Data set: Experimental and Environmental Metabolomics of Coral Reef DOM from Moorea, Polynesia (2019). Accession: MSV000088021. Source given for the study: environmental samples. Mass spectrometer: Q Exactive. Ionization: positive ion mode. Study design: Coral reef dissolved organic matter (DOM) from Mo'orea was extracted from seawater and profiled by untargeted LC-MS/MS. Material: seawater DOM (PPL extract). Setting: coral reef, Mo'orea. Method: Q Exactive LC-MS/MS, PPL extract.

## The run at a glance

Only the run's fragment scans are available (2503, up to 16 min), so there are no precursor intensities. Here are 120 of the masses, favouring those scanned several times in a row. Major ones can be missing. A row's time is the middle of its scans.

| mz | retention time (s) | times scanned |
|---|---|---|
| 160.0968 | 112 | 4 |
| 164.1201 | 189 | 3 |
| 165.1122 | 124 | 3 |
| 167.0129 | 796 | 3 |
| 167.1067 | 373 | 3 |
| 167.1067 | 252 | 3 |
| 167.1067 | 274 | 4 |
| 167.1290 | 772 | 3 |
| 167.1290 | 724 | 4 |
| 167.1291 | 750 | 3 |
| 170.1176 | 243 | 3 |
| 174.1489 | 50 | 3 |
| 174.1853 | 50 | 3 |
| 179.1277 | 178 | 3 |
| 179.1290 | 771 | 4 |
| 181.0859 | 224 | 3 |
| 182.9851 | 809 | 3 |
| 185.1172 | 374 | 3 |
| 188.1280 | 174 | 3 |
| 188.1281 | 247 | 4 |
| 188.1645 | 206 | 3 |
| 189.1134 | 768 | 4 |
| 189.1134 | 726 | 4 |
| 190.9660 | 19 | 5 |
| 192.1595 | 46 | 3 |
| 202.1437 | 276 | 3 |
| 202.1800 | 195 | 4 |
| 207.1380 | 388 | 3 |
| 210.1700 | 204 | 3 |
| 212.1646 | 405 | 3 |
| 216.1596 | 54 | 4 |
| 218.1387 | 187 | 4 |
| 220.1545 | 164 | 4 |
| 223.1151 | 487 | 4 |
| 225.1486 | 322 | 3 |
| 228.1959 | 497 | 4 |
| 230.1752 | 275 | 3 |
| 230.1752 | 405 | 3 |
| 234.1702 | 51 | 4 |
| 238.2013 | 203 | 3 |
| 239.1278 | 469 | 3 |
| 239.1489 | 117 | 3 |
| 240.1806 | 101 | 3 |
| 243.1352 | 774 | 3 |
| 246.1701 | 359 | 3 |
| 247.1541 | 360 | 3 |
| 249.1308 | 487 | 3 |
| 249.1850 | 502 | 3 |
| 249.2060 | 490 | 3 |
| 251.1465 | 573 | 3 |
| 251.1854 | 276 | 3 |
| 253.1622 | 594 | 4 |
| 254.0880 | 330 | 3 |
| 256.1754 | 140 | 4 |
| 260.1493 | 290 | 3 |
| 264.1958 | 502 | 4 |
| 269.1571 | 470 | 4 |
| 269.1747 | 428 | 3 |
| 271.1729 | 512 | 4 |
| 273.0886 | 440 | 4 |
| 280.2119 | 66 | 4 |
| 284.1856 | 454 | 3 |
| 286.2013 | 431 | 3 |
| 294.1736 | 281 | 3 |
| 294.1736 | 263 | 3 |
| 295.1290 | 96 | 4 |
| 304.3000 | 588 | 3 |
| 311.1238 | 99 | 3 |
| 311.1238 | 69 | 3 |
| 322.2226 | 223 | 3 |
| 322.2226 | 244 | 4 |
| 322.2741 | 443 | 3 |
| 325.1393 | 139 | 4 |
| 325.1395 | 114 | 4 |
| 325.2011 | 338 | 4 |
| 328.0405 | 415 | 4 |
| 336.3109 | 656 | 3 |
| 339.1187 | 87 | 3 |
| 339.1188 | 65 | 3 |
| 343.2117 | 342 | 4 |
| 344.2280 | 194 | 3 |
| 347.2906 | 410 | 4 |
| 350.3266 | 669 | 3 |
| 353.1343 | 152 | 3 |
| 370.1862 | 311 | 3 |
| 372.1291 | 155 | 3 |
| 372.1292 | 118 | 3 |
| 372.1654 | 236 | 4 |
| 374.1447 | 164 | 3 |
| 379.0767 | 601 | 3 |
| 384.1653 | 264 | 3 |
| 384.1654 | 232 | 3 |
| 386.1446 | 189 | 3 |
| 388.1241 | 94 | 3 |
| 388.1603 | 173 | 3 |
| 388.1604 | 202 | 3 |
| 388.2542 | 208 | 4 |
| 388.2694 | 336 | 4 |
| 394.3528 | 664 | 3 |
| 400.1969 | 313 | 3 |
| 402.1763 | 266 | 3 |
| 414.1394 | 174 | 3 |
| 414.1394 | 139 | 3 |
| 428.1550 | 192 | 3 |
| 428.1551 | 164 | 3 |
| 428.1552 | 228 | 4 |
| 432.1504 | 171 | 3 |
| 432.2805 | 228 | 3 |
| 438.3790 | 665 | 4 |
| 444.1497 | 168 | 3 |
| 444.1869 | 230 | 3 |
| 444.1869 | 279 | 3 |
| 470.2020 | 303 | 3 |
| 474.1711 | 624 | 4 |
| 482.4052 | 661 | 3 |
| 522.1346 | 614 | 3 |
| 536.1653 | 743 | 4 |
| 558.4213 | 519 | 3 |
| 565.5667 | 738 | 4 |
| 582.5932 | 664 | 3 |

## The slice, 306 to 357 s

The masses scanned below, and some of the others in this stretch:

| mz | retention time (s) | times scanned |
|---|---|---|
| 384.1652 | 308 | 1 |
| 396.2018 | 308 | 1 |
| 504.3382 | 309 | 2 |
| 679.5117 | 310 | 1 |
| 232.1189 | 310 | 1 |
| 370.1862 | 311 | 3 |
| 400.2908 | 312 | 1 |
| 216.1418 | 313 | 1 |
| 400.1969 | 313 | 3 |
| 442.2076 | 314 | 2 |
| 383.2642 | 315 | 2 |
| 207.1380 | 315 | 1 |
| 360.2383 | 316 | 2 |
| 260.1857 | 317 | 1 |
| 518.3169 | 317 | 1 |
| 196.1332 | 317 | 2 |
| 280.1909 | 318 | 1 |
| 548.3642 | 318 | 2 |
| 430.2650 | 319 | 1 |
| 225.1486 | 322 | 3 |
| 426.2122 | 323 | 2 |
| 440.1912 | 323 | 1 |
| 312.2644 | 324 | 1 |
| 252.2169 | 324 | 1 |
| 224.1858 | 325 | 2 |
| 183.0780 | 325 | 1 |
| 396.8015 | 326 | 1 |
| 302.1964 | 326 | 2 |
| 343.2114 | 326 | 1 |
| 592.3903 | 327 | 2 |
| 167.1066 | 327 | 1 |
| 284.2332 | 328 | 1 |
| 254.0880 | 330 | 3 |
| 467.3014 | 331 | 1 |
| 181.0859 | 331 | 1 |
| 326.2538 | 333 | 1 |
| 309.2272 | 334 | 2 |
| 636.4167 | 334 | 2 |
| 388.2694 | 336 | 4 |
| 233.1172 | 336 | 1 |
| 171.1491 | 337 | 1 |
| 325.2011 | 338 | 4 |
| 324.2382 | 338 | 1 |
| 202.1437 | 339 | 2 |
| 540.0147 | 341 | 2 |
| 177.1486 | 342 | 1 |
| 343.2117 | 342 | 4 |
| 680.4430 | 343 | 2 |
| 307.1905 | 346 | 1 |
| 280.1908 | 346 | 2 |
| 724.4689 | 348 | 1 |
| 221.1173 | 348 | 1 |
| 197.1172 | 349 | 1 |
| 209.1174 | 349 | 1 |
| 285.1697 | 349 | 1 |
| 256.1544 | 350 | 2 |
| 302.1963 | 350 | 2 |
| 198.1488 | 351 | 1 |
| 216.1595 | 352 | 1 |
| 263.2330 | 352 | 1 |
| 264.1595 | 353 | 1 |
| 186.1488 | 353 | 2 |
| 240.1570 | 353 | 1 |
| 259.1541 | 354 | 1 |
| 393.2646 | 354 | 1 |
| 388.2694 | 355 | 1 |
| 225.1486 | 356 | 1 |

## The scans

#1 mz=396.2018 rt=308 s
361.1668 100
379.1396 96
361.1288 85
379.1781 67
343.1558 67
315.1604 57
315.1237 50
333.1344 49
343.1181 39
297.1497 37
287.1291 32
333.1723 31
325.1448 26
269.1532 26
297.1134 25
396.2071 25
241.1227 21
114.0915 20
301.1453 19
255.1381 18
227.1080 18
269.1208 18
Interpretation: Composition C20H30NO7+; not identified further.

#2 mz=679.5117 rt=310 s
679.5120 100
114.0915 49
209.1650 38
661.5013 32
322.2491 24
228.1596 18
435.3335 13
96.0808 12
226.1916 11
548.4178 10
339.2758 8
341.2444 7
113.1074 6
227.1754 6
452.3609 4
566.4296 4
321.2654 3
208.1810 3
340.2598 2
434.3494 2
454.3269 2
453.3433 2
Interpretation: Best ion formula, uncertain: C36H67N6O6+.
Annotated peaks: 679.5120: C36H67N6O6+ (precursor); 661.5013: C36H65N6O5+ (H2O lost); 548.4178: C30H54N5O4+ (C6H13NO2 lost); 454.3269: C24H44N3O5+; 435.3335: C24H43N4O3+; 434.3494: C24H44N5O2+; 340.2598: C18H34N3O3+; 339.2758: C18H35N4O2+; 322.2491: C18H32N3O2+; 321.2654: C18H33N4O+; 228.1596: C12H22NO3+; 227.1754: C12H23N2O2+; 226.1916: C12H24N3O+; 209.1650: C12H21N2O+; 208.1810: C12H22N3+; 114.0915: C6H12NO+; 113.1074: C6H13N2+; 96.0808: C6H10N+

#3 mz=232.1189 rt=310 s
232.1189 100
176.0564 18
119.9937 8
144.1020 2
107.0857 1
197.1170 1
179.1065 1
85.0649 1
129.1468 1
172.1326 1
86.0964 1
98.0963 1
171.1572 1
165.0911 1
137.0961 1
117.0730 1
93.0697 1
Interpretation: Best ion formula, uncertain: C11H22NS2+.
Annotated peaks: 232.1189: C11H22NS2+ (precursor); 176.0564: C7H14NS2+ (C4H8 lost); 119.9937: C3H6NS2+ (C8H16 lost); 107.0857: C8H11+; 98.0963: C6H12N+ (C5H10S2 lost); 86.0964: C5H12N+ (C6H10S2 lost)

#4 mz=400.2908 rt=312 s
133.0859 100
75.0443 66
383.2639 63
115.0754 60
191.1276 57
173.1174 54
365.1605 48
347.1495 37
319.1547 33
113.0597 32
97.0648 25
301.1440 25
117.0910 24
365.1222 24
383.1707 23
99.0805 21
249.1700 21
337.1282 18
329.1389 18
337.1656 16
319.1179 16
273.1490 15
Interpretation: [M+NH4]+ of C18H38O8; a weak lead is CC(O)COC(C)COCC(COCC(C)OC(C)CO)OCC(C)O or something close to it.
Annotated peaks: 383.2639: C18H39O8+ (NH3 lost); 191.1276: C9H19O4+; 173.1174: C9H17O3+; 133.0859: C6H13O3+; 117.0910: C6H13O2+; 115.0754: C6H11O2+; 113.0597: C6H9O2+; 99.0805: C6H11O+; 97.0648: C6H9O+; 75.0443: C3H7O2+

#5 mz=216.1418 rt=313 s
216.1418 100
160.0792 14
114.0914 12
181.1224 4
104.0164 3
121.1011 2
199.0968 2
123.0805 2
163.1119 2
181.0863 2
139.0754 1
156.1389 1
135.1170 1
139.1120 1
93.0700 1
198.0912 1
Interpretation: Best ion formula, uncertain: C11H22NOS+. Another ion of the same compound would help confirm this.
Annotated peaks: 216.1418: C11H22NOS+ (precursor); 160.0792: C7H14NOS+ (C4H8 lost); 156.1389: C9H18NO+ (C2H4S lost); 139.1120: C9H15O+ (C2H7NS lost); 135.1170: C10H15+; 123.0805: C8H11O+; 121.1011: C9H13+; 114.0914: C6H12NO+ (C5H10S lost); 104.0164: C3H6NOS+ (C8H16 lost); 93.0700: C7H9+

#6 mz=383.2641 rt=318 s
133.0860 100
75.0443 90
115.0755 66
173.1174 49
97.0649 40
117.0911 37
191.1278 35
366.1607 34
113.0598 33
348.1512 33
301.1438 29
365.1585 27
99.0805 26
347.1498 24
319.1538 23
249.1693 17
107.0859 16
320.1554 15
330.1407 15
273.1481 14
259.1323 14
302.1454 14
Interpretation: Comes out with scan 4, and the two masses fit one molecule, C18H38O8, as [M+NH4]+ there and [M+H]+ here. The ion is then C18H39O8+.
Annotated peaks: 249.1693: C12H25O5+ (C6H14O3 lost); 191.1278: C9H19O4+ (C9H20O4 lost); 173.1174: C9H17O3+; 133.0860: C6H13O3+; 117.0911: C6H13O2+; 115.0755: C6H11O2+; 113.0598: C6H9O2+; 107.0859: C8H11+; 99.0805: C6H11O+; 97.0649: C6H9O+; 75.0443: C3H7O2+

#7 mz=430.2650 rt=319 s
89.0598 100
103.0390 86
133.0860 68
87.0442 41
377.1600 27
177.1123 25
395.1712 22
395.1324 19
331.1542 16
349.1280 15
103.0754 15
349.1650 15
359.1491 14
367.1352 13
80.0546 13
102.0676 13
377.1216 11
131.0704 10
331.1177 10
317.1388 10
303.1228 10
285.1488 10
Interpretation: [M+NH4]+ of C18H36O10; a weak lead is COCCOCCOCCOCCOCCOCCOCCOCC(=O)OC or something close to it. Likely class: Carboxylic acids and derivatives. A better scan would help confirm this.
Annotated peaks: 177.1123: C8H17O4+; 133.0860: C6H13O3+; 131.0704: C6H11O3+; 103.0754: C5H11O2+; 103.0390: C4H7O3+; 89.0598: C4H9O2+; 87.0442: C4H7O2+
Structure candidates for C18H36O10 [M+NH4]+, most likely first: COCCOCCOCCOCCOCCOCCOCCOCC(=O)OC (0.31); COCCOCCOCCOCCOCCOCCOCCOCCC(=O)O (0.06); not listed (0.63)

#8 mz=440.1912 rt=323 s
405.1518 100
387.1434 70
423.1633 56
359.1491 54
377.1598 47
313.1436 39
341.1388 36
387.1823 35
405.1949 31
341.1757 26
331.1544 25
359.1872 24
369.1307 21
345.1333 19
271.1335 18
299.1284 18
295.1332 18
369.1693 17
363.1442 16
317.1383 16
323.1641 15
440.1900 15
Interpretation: C21H30NO9+; most likely C21H26O9 as [M+NH4]+. No structure assigned.
Annotated peaks: 440.1900: C21H30NO9+ (precursor); 387.1434: C21H23O7+ (2 H2O + NH3 lost); 377.1598: C20H25O7+ (CH5NO2 lost); 363.1442: C19H23O7+ (C2H7NO2 lost); 359.1491: C20H23O6+; 345.1333: C19H21O6+; 341.1388: C20H21O5+; 331.1544: C19H23O5+ (C2H7NO4 lost); 317.1383: C18H21O5+ (C3H9NO4 lost); 313.1436: C19H21O4+; 299.1284: C18H19O4+; 295.1332: C19H19O3+; 271.1335: C17H19O3+ (C4H11NO6 lost)

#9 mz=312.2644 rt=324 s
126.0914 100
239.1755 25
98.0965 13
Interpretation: Best ion formula, uncertain: C17H34N3O2+.
Annotated peaks: 239.1755: C13H23N2O2+ (C4H11N lost); 126.0914: C7H12NO+ (C10H22N2O lost); 98.0965: C6H12N+

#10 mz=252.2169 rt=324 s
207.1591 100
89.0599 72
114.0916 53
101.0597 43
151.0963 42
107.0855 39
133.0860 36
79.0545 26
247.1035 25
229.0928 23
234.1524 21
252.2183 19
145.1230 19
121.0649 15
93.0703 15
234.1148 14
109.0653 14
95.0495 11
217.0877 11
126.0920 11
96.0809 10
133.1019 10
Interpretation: Best ion formula, uncertain: C12H30NO4+.
Annotated peaks: 252.2183: C12H30NO4+ (precursor); 207.1591: C10H23O4+ (C2H7N lost); 151.0963: C6H15O4+ (C6H15N lost); 133.1019: C10H13+; 133.0860: C6H13O3+; 109.0653: C7H9O+; 107.0855: C8H11+; 101.0597: C5H9O2+; 95.0495: C6H7O+; 93.0703: C7H9+; 89.0599: C4H9O2+; 79.0545: C6H7+

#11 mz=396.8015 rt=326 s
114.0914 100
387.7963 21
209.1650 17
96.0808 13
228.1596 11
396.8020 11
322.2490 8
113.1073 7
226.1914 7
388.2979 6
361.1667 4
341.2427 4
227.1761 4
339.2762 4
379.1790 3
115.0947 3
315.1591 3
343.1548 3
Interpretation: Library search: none. No confident formula. Fragments with one fitting formula: 114.0914 C6H12NO+, 113.1073 C6H13N2+, 96.0808 C6H10N+.

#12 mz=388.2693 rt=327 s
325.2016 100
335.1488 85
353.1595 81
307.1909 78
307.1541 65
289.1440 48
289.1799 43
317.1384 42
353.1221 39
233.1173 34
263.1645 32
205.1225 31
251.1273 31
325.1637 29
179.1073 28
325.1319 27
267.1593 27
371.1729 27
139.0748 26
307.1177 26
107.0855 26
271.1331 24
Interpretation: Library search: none. No confident formula. Fragments with one fitting formula: 107.0855 C8H11+.

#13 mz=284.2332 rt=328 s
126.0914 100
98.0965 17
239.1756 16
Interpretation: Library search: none. Ranked ion formulas (unconfirmed): C15H30N3O2+, score 0.72. If right, neutral C15H29N3O2, [M+H]+. If C15H30N3O2+: fragments: 239.1756 C13H23N2O2+, 126.0914 C7H12NO+, 98.0965 C6H12N+. Losses from the precursor: C2H7N to 239.1756.

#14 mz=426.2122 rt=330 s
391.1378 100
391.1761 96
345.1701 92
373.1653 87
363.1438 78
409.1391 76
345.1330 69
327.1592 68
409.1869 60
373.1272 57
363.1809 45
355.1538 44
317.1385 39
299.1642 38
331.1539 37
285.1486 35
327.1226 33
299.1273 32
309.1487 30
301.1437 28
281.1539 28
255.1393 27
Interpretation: C21H32NO8+; most likely C21H28O8 as [M+NH4]+. No structure assigned.
Annotated peaks: 409.1869: C21H29O8+ (NH3 lost); 391.1761: C21H27O7+ (H2O + NH3 lost); 373.1653: C21H25O6+ (2 H2O + NH3 lost); 363.1809: C20H27O6+ (CH5NO2 lost); 363.1438: C19H23O7+; 355.1538: C21H23O5+; 345.1701: C20H25O5+; 345.1330: C19H21O6+; 331.1539: C19H23O5+; 327.1592: C20H23O4+; 327.1226: C19H19O5+; 317.1385: C18H21O5+; 309.1487: C20H21O3+; 301.1437: C18H21O4+; 299.1642: C19H23O3+; 299.1273: C18H19O4+; 285.1486: C18H21O3+; 281.1539: C19H21O2+

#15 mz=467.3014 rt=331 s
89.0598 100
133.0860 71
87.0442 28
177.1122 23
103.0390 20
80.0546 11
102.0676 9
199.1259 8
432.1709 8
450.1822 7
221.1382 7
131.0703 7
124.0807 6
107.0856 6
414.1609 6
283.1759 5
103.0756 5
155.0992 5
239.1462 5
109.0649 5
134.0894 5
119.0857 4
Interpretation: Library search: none. Ranked ion formulas (unconfirmed): C26H43O7+, score 0.14. Fragments with one fitting formula: 133.0860 C6H13O3+, 131.0703 C6H11O3+, 107.0856 C8H11+, 103.0756 C5H11O2+, 103.0390 C4H7O3+, 89.0598 C4H9O2+, 87.0442 C4H7O2+. Often a marker: 133.0860 (polyethylene glycol unit), 89.0598 (polyethylene glycol unit); isomers are possible.

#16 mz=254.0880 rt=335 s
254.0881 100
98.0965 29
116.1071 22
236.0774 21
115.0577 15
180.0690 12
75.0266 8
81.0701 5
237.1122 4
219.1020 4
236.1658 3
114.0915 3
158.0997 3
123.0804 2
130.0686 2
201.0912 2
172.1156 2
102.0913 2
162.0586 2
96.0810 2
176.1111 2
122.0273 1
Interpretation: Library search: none. Ranked ion formulas (unconfirmed): C9H20NO3S2+, score 0.29. Losses from the precursor: H2O to 236.0774.

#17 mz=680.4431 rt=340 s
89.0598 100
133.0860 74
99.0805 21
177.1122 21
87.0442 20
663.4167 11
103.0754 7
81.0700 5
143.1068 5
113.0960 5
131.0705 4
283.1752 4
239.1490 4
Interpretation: [M+NH4]+ of C30H62O15; a weak lead is OCCOCCOCCOCCOCCOCCOCCCCOCCOCCOCCOCCOCCOCCOCCO or something close to it.
Annotated peaks: 663.4167: C30H63O15+ (NH3 lost); 177.1122: C8H17O4+; 143.1068: C8H15O2+; 133.0860: C6H13O3+; 113.0960: C7H13O+; 103.0754: C5H11O2+; 99.0805: C6H11O+; 89.0598: C4H9O2+; 87.0442: C4H7O2+; 81.0700: C6H9+

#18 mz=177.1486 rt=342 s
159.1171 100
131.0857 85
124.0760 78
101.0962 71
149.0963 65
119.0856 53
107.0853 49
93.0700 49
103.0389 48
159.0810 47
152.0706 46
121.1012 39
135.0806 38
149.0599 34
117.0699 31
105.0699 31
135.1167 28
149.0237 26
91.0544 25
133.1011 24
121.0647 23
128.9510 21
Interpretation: C9H21O3+; most likely C9H20O3 as [M+H]+. No structure assigned. Much of the strong signal is not assigned to this ion.

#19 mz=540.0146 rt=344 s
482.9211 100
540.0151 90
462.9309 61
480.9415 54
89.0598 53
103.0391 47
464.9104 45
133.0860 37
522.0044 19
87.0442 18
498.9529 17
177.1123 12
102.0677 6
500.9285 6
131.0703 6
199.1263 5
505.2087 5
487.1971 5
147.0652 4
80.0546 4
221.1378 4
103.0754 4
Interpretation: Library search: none. No confident formula. Losses from the precursor: H2O to 522.0044, C3H9N to 480.9415. Fragments with one fitting formula: 133.0860 C6H13O3+, 131.0703 C6H11O3+, 103.0391 C4H7O3+, 89.0598 C4H9O2+, 87.0442 C4H7O2+. Often a marker: 133.0860 (polyethylene glycol unit), 89.0598 (polyethylene glycol unit); isomers are possible.

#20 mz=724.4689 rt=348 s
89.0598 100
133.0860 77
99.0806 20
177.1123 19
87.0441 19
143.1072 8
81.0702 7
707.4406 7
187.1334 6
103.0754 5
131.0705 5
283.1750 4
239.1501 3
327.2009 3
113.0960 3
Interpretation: Best ion formula, uncertain: C32H70NO16+.
Annotated peaks: 707.4406: C32H67O16+ (NH3 lost); 283.1750: C12H27O7+; 187.1334: C10H19O3+; 177.1123: C8H17O4+; 143.1072: C8H15O2+; 133.0860: C6H13O3+; 131.0705: C6H11O3+; 103.0754: C5H11O2+; 99.0806: C6H11O+; 89.0598: C4H9O2+; 87.0441: C4H7O2+; 81.0702: C6H9+
Structure candidates for C32H66O16 [M+NH4]+, most likely first: OCCOCCOCCOCCOCCOCCOCCOCCCCOCCOCCOCCOCCOCCOCCOCCO (in silico) (0.11); CCOCCOCCOCCOCCOCCOCCOCCOCCOCCOCCOCCOCCOCCOCCOCCO (0.04); not listed (0.85)

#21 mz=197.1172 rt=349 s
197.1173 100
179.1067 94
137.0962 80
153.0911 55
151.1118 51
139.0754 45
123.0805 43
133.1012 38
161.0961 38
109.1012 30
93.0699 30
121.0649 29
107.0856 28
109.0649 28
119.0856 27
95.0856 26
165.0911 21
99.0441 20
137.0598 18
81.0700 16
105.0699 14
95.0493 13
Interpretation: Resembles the [M+H-H2O]+ spectrum of 5-(6-Methyl-6-hydroxyheptyl)furan-2(5H)-one (CC(C)(O)CCCCCC1C=CC(=O)O1, m/z 195.1380); the precursor differs by +O -CH2. That gives C11H17O3+. The formula is firmer than the structure.
Annotated peaks: 197.1173: C11H17O3+ (precursor); 179.1067: C11H15O2+ (H2O lost); 161.0961: C11H13O+ (2 H2O lost); 153.0911: C9H13O2+ (C2H4O lost); 151.1118: C10H15O+ (CH2O2 lost); 139.0754: C8H11O2+ (C3H6O lost); 137.0962: C9H13O+ (C2H4O2 lost); 137.0598: C8H9O2+ (C3H8O lost); 133.1012: C10H13+ (CH2O2 + H2O lost); 123.0805: C8H11O+ (C3H6O2 lost); 121.0649: C8H9O+ (C3H8O2 lost); 119.0856: C9H11+ (C2H6O3 lost); 109.1012: C8H13+ (C3H4O3 lost); 109.0649: C7H9O+ (C4H8O2 lost); 107.0856: C8H11+ (C3H6O3 lost); 105.0699: C8H9+ (C3H8O3 lost); 99.0441: C5H7O2+ (C6H10O lost); 95.0856: C7H11+ (C4H6O3 lost); 95.0493: C6H7O+ (C5H10O2 lost); 93.0699: C7H9+ (C4H8O3 lost); 81.0700: C6H9+ (C5H8O3 lost)

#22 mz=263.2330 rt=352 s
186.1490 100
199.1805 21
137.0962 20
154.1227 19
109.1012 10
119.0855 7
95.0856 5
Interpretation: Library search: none. Ranked ion formulas (unconfirmed): C13H31N2O3+, score 0.44.

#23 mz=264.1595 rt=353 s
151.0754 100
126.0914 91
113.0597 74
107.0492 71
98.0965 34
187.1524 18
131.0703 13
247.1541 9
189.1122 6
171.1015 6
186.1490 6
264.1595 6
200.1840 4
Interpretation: C15H22NO3+; most likely C15H21NO3 as [M+H]+. No structure assigned.
Annotated peaks: 264.1595: C15H22NO3+ (precursor); 171.1015: C9H15O3+ (C6H7N lost); 151.0754: C9H11O2+ (C6H11NO lost); 131.0703: C6H11O3+ (C9H11N lost); 126.0914: C7H12NO+ (C8H10O2 lost); 113.0597: C6H9O2+ (C9H13NO lost); 107.0492: C7H7O+ (C8H15NO2 lost); 98.0965: C6H12N+ (C9H10O3 lost)

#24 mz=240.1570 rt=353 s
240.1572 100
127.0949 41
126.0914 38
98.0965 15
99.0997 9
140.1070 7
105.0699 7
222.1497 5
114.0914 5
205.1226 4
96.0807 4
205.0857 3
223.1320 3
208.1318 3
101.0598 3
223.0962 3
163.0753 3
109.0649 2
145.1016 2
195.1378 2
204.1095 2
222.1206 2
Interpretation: Composition C11H23NNaO3+; not identified further. Another ion of the same compound would help confirm this.
Annotated peaks: 240.1572: C11H23NNaO3+ (precursor); 208.1318: C10H19NNaO2+ (CH4O lost); 145.1016: C11H13+; 140.1070: C8H14NO+; 126.0914: C7H12NO+; 114.0914: C6H12NO+ (C5H11NaO2 lost); 109.0649: C7H9O+; 105.0699: C8H9+; 101.0598: C5H9O2+ (C6H14NNaO lost); 98.0965: C6H12N+ (C5H11NaO3 lost); 96.0807: C6H10N+

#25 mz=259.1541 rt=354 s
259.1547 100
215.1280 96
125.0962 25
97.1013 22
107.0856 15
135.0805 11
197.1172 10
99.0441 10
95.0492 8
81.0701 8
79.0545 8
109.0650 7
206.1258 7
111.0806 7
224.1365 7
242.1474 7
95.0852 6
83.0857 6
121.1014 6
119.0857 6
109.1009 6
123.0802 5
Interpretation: [M+H]+ of C13H22O5; a weak lead is 1,4,7-trioxacyclohexadecane-8,16-dione, O=C1CCCCCCCC(=O)OCCOCCO1 or something close to it.
Annotated peaks: 259.1547: C13H23O5+ (precursor); 215.1280: C11H19O4+ (C2H4O lost); 197.1172: C11H17O3+ (C2H6O2 lost); 135.0805: C9H11O+; 125.0962: C8H13O+ (C5H10O4 lost); 123.0802: C8H11O+ (C5H12O4 lost); 121.1014: C9H13+ (C4H10O5 lost); 119.0857: C9H11+; 111.0806: C7H11O+ (C6H12O4 lost); 109.1009: C8H13+ (C5H10O5 lost); 109.0650: C7H9O+ (C6H14O4 lost); 107.0856: C8H11+ (C5H12O5 lost); 99.0441: C5H7O2+ (C8H16O3 lost); 97.1013: C7H13+ (C6H10O5 lost); 95.0852: C7H11+ (C6H12O5 lost); 95.0492: C6H7O+ (C7H16O4 lost); 83.0857: C6H11+ (C7H12O5 lost); 81.0701: C6H9+ (C7H14O5 lost); 79.0545: C6H7+ (C7H16O5 lost)
Structure candidates, most likely first: 1,4,7-trioxacyclohexadecane-8,16-dione, O=C1CCCCCCCC(=O)OCCOCCO1 as [M+H]+ (0.48); 9-[2-(2-hydroxyethoxy)ethoxy]-9-oxononanoic acid, O=C(O)CCCCCCCC(=O)OCCOCCO as [M+H-H2O]+ (0.05); bis(2-hydroxyethyl) nonanedioate, O=C(CCCCCCCC(=O)OCCO)OCCO as [M+H-H2O]+ (0.04); not listed (0.43)

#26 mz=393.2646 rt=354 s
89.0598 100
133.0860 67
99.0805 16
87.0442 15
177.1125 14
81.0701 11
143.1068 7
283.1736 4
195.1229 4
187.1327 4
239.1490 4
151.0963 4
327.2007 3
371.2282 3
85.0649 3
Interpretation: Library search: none. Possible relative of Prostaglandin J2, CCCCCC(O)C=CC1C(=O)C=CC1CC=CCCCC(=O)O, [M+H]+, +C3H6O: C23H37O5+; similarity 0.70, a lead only. Ranked ion formulas (unconfirmed): C23H37O5+, score 0.43. Fragments with one fitting formula: 143.1068 C8H15O2+, 133.0860 C6H13O3+, 99.0805 C6H11O+, 89.0598 C4H9O2+, 87.0442 C4H7O2+, 81.0701 C6H9+. Often a marker: 133.0860 (polyethylene glycol unit), 89.0598 (polyethylene glycol unit); isomers are possible.

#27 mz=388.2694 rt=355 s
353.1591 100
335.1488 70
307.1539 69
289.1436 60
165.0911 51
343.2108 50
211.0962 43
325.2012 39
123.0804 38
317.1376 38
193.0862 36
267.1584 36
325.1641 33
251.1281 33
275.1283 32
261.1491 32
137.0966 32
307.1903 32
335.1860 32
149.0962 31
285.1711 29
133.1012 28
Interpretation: C20H38NO6+; most likely C20H34O6 as [M+NH4]+. No structure assigned. A better scan would help confirm this.
Annotated peaks: 343.2108: C18H31O6+ (C2H7N lost); 325.2012: C18H29O5+; 307.1903: C18H27O4+; 211.0962: C11H15O4+; 193.0862: C11H13O3+; 165.0911: C10H13O2+; 149.0962: C10H13O+; 137.0966: C9H13O+; 133.1012: C10H13+; 123.0804: C8H11O+

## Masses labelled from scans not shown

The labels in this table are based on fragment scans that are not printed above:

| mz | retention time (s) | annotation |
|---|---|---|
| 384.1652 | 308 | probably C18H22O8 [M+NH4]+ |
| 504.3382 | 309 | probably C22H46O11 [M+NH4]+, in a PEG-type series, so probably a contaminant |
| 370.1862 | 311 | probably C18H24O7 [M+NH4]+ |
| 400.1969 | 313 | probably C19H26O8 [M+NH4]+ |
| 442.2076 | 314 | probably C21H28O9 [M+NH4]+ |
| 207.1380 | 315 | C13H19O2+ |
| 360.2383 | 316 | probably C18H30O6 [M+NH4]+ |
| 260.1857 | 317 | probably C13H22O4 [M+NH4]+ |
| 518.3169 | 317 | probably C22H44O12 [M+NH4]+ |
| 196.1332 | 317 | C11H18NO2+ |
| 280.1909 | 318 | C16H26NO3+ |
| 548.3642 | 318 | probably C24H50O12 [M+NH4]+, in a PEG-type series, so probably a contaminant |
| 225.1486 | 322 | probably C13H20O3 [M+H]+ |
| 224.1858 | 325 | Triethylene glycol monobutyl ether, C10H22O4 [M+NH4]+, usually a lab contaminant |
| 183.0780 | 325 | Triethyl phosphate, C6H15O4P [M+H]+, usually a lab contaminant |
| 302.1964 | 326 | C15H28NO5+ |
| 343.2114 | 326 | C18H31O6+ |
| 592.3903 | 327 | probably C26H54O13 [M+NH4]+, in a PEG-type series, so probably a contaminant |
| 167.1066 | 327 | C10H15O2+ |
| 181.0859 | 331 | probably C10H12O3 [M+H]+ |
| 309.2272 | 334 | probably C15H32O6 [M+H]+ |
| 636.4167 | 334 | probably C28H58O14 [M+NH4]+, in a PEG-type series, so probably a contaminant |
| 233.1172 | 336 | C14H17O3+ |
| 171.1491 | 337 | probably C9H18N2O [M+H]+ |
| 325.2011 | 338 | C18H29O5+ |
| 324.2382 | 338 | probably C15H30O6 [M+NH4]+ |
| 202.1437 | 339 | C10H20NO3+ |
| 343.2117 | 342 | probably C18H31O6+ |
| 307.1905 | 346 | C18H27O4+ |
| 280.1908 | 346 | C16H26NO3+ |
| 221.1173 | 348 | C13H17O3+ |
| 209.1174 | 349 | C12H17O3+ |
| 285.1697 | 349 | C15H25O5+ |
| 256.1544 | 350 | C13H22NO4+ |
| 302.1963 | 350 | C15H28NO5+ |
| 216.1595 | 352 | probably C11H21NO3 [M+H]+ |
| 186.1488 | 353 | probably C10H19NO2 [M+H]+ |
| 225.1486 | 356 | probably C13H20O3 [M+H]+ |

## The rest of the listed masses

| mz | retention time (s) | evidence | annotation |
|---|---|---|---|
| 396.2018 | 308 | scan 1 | probably C20H30NO7+ |
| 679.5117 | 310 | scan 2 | tentatively C36H67N6O6+ |
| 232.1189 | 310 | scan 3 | tentatively C11H22NS2+ |
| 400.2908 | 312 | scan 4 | tentatively CC(O)COC(C)COCC(COCC(C)OC(C)CO)OCC(C)O or an isomer, C18H38O8 [M+NH4]+, usually a lab contaminant |
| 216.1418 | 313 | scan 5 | tentatively C11H22NOS+ |
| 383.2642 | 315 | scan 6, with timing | probably [M+H]+ of the molecule that gives 400.2908 (tentatively CC(O)COC(C)COCC(COCC(C)OC(C)CO)OCC(C)O or an isomer), usually a lab contaminant |
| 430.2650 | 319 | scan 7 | tentatively COCCOCCOCCOCCOCCOCCOCCOCC(=O)OC or an isomer, C18H36O10 [M+NH4]+, usually a lab contaminant |
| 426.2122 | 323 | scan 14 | probably C21H28O8 [M+NH4]+ |
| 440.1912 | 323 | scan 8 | probably C21H26O9 [M+NH4]+ |
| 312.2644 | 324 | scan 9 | tentatively C17H34N3O2+ |
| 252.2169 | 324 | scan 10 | tentatively C12H30NO4+ |
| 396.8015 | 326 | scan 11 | unassigned |
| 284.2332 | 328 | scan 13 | unassigned |
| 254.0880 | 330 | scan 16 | unassigned |
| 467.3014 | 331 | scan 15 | unassigned |
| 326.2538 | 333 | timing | probably [M+NH4]+ of the molecule that gives 309.2272 (C15H32O6) |
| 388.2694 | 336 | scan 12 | unassigned |
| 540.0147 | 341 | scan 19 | unassigned |
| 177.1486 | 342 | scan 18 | probably C9H20O3 [M+H]+ (the spectrum may be mixed) |
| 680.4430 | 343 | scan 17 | tentatively OCCOCCOCCOCCOCCOCCOCCCCOCCOCCOCCOCCOCCOCCOCCO or an isomer, C30H62O15 [M+NH4]+, usually a lab contaminant |
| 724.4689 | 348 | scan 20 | tentatively C32H70NO16+, in a PEG-type series, so probably a contaminant |
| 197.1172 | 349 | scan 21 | C11H17O3+ |
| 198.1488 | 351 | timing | probably [M+H-H2O]+ of the molecule that gives 216.1595 (C11H21NO3) |
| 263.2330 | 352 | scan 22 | unassigned |
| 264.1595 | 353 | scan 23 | probably C15H21NO3 [M+H]+ |
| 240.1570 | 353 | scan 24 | probably C11H23NNaO3+ |
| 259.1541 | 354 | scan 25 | tentatively 1,4,7-trioxacyclohexadecane-8,16-dione or an isomer, C13H22O5 [M+H]+, usually a lab contaminant |
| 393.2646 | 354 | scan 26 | unassigned |
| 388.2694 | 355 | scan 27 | probably C20H34O6 [M+NH4]+ |

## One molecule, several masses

- At 312 s, 2 masses probably come from one molecule, tentatively CC(O)COC(C)COCC(COCC(C)OC(C)CO)OCC(C)O or an isomer (C18H38O8), usually a lab contaminant: 400.2908 [M+NH4]+ and 383.2642 [M+H]+.
- At 334 s, 2 masses probably come from one molecule, C15H32O6: 309.2272 [M+H]+ and 326.2538 [M+NH4]+.
- At 352 s, 2 masses probably come from one molecule, C11H21NO3: 216.1595 [M+H]+ and 198.1488 [M+H-H2O]+.